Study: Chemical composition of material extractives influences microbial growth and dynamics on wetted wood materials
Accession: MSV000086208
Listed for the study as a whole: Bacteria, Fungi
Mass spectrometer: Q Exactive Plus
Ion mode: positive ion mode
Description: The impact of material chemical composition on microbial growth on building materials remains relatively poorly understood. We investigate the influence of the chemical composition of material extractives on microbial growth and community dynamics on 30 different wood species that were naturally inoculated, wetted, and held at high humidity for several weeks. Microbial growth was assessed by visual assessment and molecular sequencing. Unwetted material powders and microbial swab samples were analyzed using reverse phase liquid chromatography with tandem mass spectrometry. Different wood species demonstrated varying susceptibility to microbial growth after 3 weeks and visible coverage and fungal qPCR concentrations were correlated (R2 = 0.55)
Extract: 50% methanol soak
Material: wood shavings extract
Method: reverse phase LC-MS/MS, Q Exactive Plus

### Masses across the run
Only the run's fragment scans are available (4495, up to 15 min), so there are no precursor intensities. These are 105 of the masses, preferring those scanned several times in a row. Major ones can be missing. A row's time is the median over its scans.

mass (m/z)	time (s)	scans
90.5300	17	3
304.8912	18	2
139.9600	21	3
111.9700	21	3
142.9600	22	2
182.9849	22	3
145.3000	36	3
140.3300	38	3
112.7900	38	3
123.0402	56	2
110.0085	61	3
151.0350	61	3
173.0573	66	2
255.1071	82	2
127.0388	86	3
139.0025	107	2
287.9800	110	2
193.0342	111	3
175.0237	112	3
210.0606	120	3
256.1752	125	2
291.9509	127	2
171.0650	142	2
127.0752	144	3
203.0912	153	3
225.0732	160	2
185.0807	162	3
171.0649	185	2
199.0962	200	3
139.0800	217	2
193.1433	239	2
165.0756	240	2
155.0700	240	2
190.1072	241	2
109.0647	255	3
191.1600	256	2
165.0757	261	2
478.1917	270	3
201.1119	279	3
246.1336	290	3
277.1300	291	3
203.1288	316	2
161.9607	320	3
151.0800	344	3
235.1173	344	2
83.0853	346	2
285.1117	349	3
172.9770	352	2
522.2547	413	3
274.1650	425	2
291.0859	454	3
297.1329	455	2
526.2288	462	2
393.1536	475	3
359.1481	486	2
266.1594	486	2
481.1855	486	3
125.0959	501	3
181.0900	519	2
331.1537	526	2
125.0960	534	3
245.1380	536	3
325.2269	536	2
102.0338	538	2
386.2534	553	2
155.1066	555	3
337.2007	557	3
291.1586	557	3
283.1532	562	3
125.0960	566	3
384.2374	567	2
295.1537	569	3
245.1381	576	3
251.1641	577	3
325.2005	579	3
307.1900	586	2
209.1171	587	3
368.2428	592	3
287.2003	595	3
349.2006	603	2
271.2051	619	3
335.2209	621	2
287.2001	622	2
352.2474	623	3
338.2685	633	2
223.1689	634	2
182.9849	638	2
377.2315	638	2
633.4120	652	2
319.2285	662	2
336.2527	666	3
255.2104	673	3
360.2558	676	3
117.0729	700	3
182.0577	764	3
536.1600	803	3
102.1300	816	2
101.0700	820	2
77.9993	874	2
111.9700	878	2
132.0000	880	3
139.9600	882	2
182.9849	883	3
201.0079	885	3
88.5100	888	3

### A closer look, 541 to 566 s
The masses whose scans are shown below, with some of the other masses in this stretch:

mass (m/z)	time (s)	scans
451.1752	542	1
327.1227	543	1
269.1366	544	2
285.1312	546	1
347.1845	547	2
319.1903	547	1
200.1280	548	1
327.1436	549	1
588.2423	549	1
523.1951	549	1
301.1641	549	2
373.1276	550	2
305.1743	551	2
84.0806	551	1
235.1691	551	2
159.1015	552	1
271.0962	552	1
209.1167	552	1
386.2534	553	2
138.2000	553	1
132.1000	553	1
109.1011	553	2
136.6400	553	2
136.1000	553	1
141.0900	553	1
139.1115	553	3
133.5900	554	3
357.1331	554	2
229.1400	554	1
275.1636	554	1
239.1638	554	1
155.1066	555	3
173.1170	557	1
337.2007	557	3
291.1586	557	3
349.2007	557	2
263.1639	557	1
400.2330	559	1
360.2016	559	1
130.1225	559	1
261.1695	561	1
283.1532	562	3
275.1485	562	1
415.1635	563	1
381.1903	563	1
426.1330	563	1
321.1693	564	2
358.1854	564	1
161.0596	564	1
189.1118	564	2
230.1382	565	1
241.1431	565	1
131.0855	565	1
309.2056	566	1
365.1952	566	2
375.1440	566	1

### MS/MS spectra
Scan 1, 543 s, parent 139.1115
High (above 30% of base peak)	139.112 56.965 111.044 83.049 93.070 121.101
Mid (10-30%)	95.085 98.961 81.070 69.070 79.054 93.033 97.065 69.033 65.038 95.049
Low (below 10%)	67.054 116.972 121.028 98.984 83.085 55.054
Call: Ion formula C9H15O+; adduct and structure open. Estimated probability 0.98.
Assigned peaks:
- 55.054 C4H7+ (loss of C5H8O)
- 65.038 C5H5+ (loss of C4H10O)
- 67.054 C5H7+ (loss of C4H8O)
- 69.033 C4H5O+ (loss of C5H10)
- 69.070 C5H9+ (loss of C4H6O)
- 79.054 C6H7+ (loss of C3H8O)
- 81.070 C6H9+ (loss of C3H6O)
- 83.049 C5H7O+ (loss of C4H8)
- 83.085 C6H11+ (loss of C3H4O)
- 93.070 C7H9+ (loss of C2H6O)
- 95.049 C6H7O+ (loss of C3H8)
- 95.085 C7H11+ (loss of C2H4O)
- 97.065 C6H9O+ (loss of C3H6)
- 121.101 C9H13+ (loss of H2O)
- 139.112 C9H15O+ (precursor)

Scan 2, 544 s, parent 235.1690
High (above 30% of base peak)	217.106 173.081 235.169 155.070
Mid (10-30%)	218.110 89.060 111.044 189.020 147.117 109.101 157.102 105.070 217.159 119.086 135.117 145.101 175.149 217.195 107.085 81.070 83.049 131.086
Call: Ion C15H23O2+, likely [M+H]+ of C15H22O2; structure open. Estimated probability 0.91.
Assigned peaks:
- 81.070 C6H9+
- 83.049 C5H7O+
- 105.070 C8H9+
- 107.085 C8H11+
- 109.101 C8H13+
- 111.044 C6H7O2+
- 119.086 C9H11+
- 131.086 C10H11+
- 135.117 C10H15+
- 145.101 C11H13+ (loss of C4H10O2)
- 147.117 C11H15+ (loss of C4H8O2)
- 157.102 C12H13+
- 175.149 C13H19+ (loss of C2H4O2)
- 217.159 C15H21O+ (loss of H2O)
- 235.169 C15H23O2+ (precursor)

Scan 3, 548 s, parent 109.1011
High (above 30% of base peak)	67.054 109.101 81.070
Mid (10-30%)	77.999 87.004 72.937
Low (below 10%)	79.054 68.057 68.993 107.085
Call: Tentative composition C8H13+. May be an in-source fragment. Estimated probability 0.88.
Assigned peaks:
- 67.054 C5H7+ (loss of C3H6)
- 79.054 C6H7+ (loss of C2H6)
- 81.070 C6H9+ (loss of C2H4)
- 109.101 C8H13+ (precursor)

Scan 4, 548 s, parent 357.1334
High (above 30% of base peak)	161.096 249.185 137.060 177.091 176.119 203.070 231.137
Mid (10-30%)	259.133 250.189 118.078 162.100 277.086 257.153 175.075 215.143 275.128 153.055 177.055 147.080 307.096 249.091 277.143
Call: Ion formula C20H21O6+; adduct and structure open. Estimated probability 0.94.
Ranked candidates:
- Pluviatilol, COc1cc(C2OCC3C(c4ccc5c(c4)OCO5)OCC23)ccc1O as [M+H]+ 8%
- 6-hydroxypinoresinol, COc1cc(C2OCC3C2COC3(O)c2ccc(O)c(OC)c2)ccc1O as [M+H-H2O]+ 4%
- Balanophonin, COc1cc(C2Oc3c(OC)cc(C=CC=O)cc3C2CO)ccc1O as [M+H]+ 4%
- other 84%
Assigned peaks:
- 118.078 C9H10+•
- 137.060 C8H9O2+
- 147.080 C10H11O+
- 153.055 C8H9O3+
- 161.096 C11H13O+
- 175.075 C11H11O2+
- 176.119 C12H16O+•
- 177.055 C10H9O3+
- 177.091 C11H13O2+
- 203.070 C12H11O3+
- 249.091 C17H13O2+
- 257.153 C17H21O2+ (loss of C3O4)
- 259.133 C16H19O3+ (loss of C4H2O3)
- 275.128 C16H19O4+ (loss of C4H2O2)
- 277.086 C18H13O3+
- 307.096 C19H15O4+

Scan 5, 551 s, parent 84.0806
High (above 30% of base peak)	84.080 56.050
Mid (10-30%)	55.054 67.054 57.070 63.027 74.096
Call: Ion formula C5H10N+; adduct and structure open. Estimated probability 0.94.
Assigned peaks:
- 55.054 C4H7+ (loss of CH3N)
- 56.050 C3H6N+ (loss of C2H4)
- 57.070 C4H9+ (loss of HCN)
- 67.054 C5H7+ (loss of NH3)
- 84.080 C5H10N+ (precursor)

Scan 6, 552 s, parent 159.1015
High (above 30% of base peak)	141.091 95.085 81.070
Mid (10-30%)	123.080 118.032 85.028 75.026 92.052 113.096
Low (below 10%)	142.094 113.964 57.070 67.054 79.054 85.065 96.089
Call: Ion C8H15O3+, likely [M+H]+ of C8H14O3; structure open. Estimated probability 0.70.
Assigned peaks:
- 57.070 C4H9+
- 67.054 C5H7+ (loss of C3H8O3)
- 79.054 C6H7+
- 81.070 C6H9+ (loss of C2H6O3)
- 85.028 C4H5O2+ (loss of C4H10O)
- 85.065 C5H9O+ (loss of C3H6O2)
- 95.085 C7H11+ (loss of CH2O2 + H2O)
- 113.096 C7H13O+ (loss of CH2O2)
- 123.080 C8H11O+ (loss of 2 H2O)
- 141.091 C8H13O2+ (loss of H2O)

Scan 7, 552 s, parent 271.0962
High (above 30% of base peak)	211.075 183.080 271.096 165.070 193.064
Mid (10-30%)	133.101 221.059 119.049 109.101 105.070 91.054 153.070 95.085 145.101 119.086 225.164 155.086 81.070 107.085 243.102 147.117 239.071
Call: Ion formula C16H15O4+; adduct and structure open. Estimated probability 1.00.
Assigned peaks:
- 81.070 C6H9+
- 91.054 C7H7+
- 105.070 C8H9+
- 107.085 C8H11+
- 119.049 C8H7O+
- 119.086 C9H11+
- 153.070 C12H9+
- 155.086 C12H11+
- 165.070 C13H9+
- 183.080 C13H11O+ (loss of C3H4O3)
- 193.064 C14H9O+ (loss of C2H6O3)
- 211.075 C14H11O2+ (loss of C2H4O2)
- 221.059 C15H9O2+
- 243.102 C15H15O3+ (loss of CO)
- 271.096 C16H15O4+ (precursor)

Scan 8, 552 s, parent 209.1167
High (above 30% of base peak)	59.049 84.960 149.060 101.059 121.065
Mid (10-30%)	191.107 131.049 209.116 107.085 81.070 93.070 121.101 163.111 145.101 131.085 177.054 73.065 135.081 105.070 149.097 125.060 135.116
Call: Ion formula C12H17O3+; adduct and structure open. Estimated probability 0.99.
Assigned peaks:
- 59.049 C3H7O+
- 73.065 C4H9O+
- 81.070 C6H9+
- 93.070 C7H9+
- 101.059 C5H9O2+
- 105.070 C8H9+
- 107.085 C8H11+
- 121.065 C8H9O+ (loss of C4H8O2)
- 121.101 C9H13+ (loss of C3H4O3)
- 125.060 C7H9O2+ (loss of C5H8O)
- 131.049 C9H7O+
- 131.085 C10H11+ (loss of C2H6O3)
- 135.081 C9H11O+ (loss of C3H6O2)
- 135.116 C10H15+ (loss of C2H2O3)
- 145.101 C11H13+ (loss of CH2O2 + H2O)
- 149.060 C9H9O2+ (loss of C3H8O)
- 163.111 C11H15O+ (loss of CH2O2)
- 191.107 C12H15O2+ (loss of H2O)
- 209.116 C12H17O3+ (precursor)

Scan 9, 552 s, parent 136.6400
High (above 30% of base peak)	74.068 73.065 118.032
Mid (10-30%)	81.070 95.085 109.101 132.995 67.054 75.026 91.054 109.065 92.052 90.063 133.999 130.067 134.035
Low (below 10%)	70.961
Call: Not annotated.

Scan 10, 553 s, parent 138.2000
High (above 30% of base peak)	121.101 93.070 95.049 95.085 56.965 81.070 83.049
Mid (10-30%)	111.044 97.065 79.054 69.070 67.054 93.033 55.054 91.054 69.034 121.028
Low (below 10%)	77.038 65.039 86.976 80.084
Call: Unknown.

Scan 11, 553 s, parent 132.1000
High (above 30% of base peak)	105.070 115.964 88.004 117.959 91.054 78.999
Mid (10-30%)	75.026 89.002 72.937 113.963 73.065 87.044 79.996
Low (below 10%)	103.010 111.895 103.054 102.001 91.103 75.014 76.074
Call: By mass alone: 87.044 C4H7O2+, 73.065 C4H9O+.

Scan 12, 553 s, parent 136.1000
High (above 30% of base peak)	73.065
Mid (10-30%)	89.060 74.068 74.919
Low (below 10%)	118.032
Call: No confident match or formula.

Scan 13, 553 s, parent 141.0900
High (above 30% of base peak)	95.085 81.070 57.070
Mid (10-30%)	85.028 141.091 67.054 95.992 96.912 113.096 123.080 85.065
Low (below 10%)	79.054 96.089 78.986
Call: Ion formula C8H13O2+; adduct and structure open. Estimated probability 1.00.
Ranked candidates for C8H14O3 [M+H-H2O]+:
- 4-keto-n-caprylic acid, CCCCC(=O)CCC(=O)O 32%
- other 68%
Assigned peaks:
- 57.070 C4H9+ (loss of C4H4O2)
- 67.054 C5H7+ (loss of C3H6O2)
- 79.054 C6H7+ (loss of C2H6O2)
- 81.070 C6H9+ (loss of C2H4O2)
- 85.028 C4H5O2+ (loss of C4H8)
- 85.065 C5H9O+ (loss of C3H4O)
- 95.085 C7H11+ (loss of CH2O2)
- 113.096 C7H13O+ (loss of CO)
- 123.080 C8H11O+ (loss of H2O)
- 141.091 C8H13O2+ (precursor)

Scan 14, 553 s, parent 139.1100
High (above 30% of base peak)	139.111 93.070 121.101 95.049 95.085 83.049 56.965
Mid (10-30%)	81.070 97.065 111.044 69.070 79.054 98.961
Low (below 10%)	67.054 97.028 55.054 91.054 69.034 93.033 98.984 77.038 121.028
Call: By mass alone: 121.101 C9H13+, 97.065 C6H9O+, 95.085 C7H11+, 95.049 C6H7O+, 93.070 C7H9+, 83.049 C5H7O+, 81.070 C6H9+, 79.054 C6H7+, 69.070 C5H9+, 69.034 C4H5O+, 67.054 C5H7+, 55.054 C4H7+.

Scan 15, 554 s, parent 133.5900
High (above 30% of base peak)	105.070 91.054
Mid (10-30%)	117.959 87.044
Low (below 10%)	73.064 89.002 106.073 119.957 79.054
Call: No annotation.

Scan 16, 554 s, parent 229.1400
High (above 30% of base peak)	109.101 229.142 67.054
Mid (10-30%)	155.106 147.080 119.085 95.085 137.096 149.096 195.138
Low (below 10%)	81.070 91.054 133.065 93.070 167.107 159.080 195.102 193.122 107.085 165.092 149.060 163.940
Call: By mass alone: 155.106 C9H15O2+.

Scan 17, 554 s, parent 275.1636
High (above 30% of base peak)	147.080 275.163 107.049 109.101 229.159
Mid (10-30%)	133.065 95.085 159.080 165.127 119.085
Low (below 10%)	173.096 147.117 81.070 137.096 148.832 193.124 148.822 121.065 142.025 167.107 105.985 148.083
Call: Ion formula C17H23O3+; adduct and structure open. Estimated probability 1.00.
Assigned peaks:
- 81.070 C6H9+
- 95.085 C7H11+
- 107.049 C7H7O+
- 109.101 C8H13+
- 119.085 C9H11+
- 121.065 C8H9O+
- 133.065 C9H9O+
- 137.096 C9H13O+
- 147.080 C10H11O+
- 147.117 C11H15+
- 159.080 C11H11O+
- 165.127 C11H17O+
- 167.107 C10H15O2+
- 173.096 C12H13O+
- 229.159 C16H21O+ (loss of CH2O2)
- 275.163 C17H23O3+ (precursor)

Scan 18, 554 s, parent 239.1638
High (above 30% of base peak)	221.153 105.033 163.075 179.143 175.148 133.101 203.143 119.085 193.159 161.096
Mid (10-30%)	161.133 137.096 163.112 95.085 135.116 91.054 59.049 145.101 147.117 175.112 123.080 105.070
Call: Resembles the [M+H-H2O]+ spectrum of 5-hydroxyculmorin (CC1(C)C(O)CCC2(C)C3C(O)CC2(C)C(O)C31, m/z 237.1849); the precursor differs by +O -CH2. Ion formula C14H23O3+. Treat the relationship as a lead only.
Assigned peaks:
- 59.049 C3H7O+
- 91.054 C7H7+
- 95.085 C7H11+
- 105.070 C8H9+
- 119.085 C9H11+
- 123.080 C8H11O+
- 133.101 C10H13+
- 135.116 C10H15+
- 137.096 C9H13O+
- 145.101 C11H13+
- 147.117 C11H15+ (loss of C3H8O3)
- 161.096 C11H13O+
- 161.133 C12H17+ (loss of C2H6O3)
- 163.112 C11H15O+ (loss of C3H8O2)
- 175.112 C12H15O+
- 175.148 C13H19+ (loss of CH2O2 + H2O)
- 179.143 C12H19O+ (loss of C2H4O2)
- 193.159 C13H21O+ (loss of CH2O2)
- 203.143 C14H19O+ (loss of 2 H2O)
- 221.153 C14H21O2+ (loss of H2O)

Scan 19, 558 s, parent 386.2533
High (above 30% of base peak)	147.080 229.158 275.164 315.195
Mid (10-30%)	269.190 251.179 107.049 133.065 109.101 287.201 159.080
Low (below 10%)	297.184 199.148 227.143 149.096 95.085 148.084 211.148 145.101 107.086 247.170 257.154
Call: Tentative composition C20H36NO6+. This ion alone may not settle the call. Estimated probability 0.89.
Assigned peaks:
- 95.085 C7H11+
- 107.049 C7H7O+
- 107.086 C8H11+
- 109.101 C8H13+
- 133.065 C9H9O+
- 145.101 C11H13+
- 147.080 C10H11O+
- 149.096 C10H13O+
- 159.080 C11H11O+
- 199.148 C15H19+
- 211.148 C16H19+
- 251.179 C19H23+
- 257.154 C17H21O2+
- 269.190 C19H25O+
- 275.164 C17H23O3+
- 287.201 C19H27O2+
- 297.184 C20H25O2+
- 315.195 C20H27O3+

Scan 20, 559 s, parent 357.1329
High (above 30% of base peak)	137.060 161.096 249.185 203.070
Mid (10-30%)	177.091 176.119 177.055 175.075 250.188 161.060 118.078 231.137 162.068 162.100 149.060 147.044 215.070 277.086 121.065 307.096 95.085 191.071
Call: Ion formula C20H21O6+; adduct and structure open. Estimated probability 0.94.
Ranked candidates:
- Pluviatilol, COc1cc(C2OCC3C(c4ccc5c(c4)OCO5)OCC23)ccc1O as [M+H]+ 8%
- 6-hydroxypinoresinol, COc1cc(C2OCC3C2COC3(O)c2ccc(O)c(OC)c2)ccc1O as [M+H-H2O]+ 4%
- Balanophonin, COc1cc(C2Oc3c(OC)cc(C=CC=O)cc3C2CO)ccc1O as [M+H]+ 4%
- other 84%
Assigned peaks:
- 95.085 C7H11+
- 118.078 C9H10+•
- 121.065 C8H9O+
- 137.060 C8H9O2+
- 147.044 C9H7O2+
- 149.060 C9H9O2+
- 161.060 C10H9O2+
- 161.096 C11H13O+
- 162.068 C10H10O2+•
- 175.075 C11H11O2+
- 176.119 C12H16O+•
- 177.055 C10H9O3+
- 177.091 C11H13O2+
- 191.071 C11H11O3+
- 203.070 C12H11O3+
- 215.070 C13H11O3+
- 277.086 C18H13O3+
- 307.096 C19H15O4+

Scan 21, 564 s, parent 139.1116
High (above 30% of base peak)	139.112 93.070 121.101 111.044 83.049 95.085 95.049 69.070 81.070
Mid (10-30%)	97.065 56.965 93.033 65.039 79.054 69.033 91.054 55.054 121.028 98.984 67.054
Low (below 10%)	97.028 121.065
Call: Ion formula C9H15O+; adduct and structure open. Estimated probability 1.00.
Assigned peaks:
- 55.054 C4H7+ (loss of C5H8O)
- 65.039 C5H5+ (loss of C4H10O)
- 67.054 C5H7+ (loss of C4H8O)
- 69.033 C4H5O+ (loss of C5H10)
- 69.070 C5H9+ (loss of C4H6O)
- 79.054 C6H7+ (loss of C3H8O)
- 81.070 C6H9+ (loss of C3H6O)
- 83.049 C5H7O+ (loss of C4H8)
- 91.054 C7H7+
- 93.070 C7H9+ (loss of C2H6O)
- 95.049 C6H7O+ (loss of C3H8)
- 95.085 C7H11+ (loss of C2H4O)
- 97.065 C6H9O+ (loss of C3H6)
- 121.101 C9H13+ (loss of H2O)
- 139.112 C9H15O+ (precursor)

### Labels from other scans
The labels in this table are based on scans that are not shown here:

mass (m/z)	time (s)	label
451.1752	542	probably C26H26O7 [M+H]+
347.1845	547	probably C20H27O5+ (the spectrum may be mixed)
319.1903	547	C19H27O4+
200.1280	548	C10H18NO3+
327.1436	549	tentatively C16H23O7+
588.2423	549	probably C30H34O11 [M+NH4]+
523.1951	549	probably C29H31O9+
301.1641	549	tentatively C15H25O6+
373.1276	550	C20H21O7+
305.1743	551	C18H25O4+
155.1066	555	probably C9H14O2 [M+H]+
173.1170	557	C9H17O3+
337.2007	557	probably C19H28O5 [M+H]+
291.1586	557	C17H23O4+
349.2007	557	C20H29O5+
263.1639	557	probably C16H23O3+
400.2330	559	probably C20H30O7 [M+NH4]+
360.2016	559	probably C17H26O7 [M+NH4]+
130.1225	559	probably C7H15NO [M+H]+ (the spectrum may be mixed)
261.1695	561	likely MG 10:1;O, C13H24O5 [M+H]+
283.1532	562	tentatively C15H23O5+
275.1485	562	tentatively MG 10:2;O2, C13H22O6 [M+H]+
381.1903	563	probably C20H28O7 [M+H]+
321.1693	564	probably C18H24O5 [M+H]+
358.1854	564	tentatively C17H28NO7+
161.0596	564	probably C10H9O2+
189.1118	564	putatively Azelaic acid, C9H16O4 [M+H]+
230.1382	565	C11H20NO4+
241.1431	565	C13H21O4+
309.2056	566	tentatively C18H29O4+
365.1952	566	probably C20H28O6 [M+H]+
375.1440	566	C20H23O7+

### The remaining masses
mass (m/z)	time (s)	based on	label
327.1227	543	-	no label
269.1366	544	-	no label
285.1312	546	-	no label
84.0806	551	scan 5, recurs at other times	C5H10N+ (perhaps background, or a peak's tail)
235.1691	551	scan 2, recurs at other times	probably C15H22O2 [M+H]+ (perhaps background, or a peak's tail)
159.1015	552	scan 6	probably C8H14O3 [M+H]+
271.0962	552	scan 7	C16H15O4+
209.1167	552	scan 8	C12H17O3+
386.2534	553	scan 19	tentatively C20H36NO6+
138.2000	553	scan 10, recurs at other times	no label (perhaps background, or a peak's tail)
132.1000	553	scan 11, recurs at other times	no label (perhaps background, or a peak's tail)
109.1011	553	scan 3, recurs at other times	tentatively C8H13+ (perhaps background, or a peak's tail)
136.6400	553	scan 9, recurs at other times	no label (perhaps background, or a peak's tail)
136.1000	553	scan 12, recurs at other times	no label (perhaps background, or a peak's tail)
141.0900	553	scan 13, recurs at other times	C8H13O2+ (perhaps background, or a peak's tail)
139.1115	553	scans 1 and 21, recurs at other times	C9H15O+ (perhaps background, or a peak's tail)
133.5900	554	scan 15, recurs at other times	no label (perhaps background, or a peak's tail)
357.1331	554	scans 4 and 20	C20H21O6+
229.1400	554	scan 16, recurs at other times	no label (perhaps background, or a peak's tail)
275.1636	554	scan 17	C17H23O3+
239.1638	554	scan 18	C14H23O3+
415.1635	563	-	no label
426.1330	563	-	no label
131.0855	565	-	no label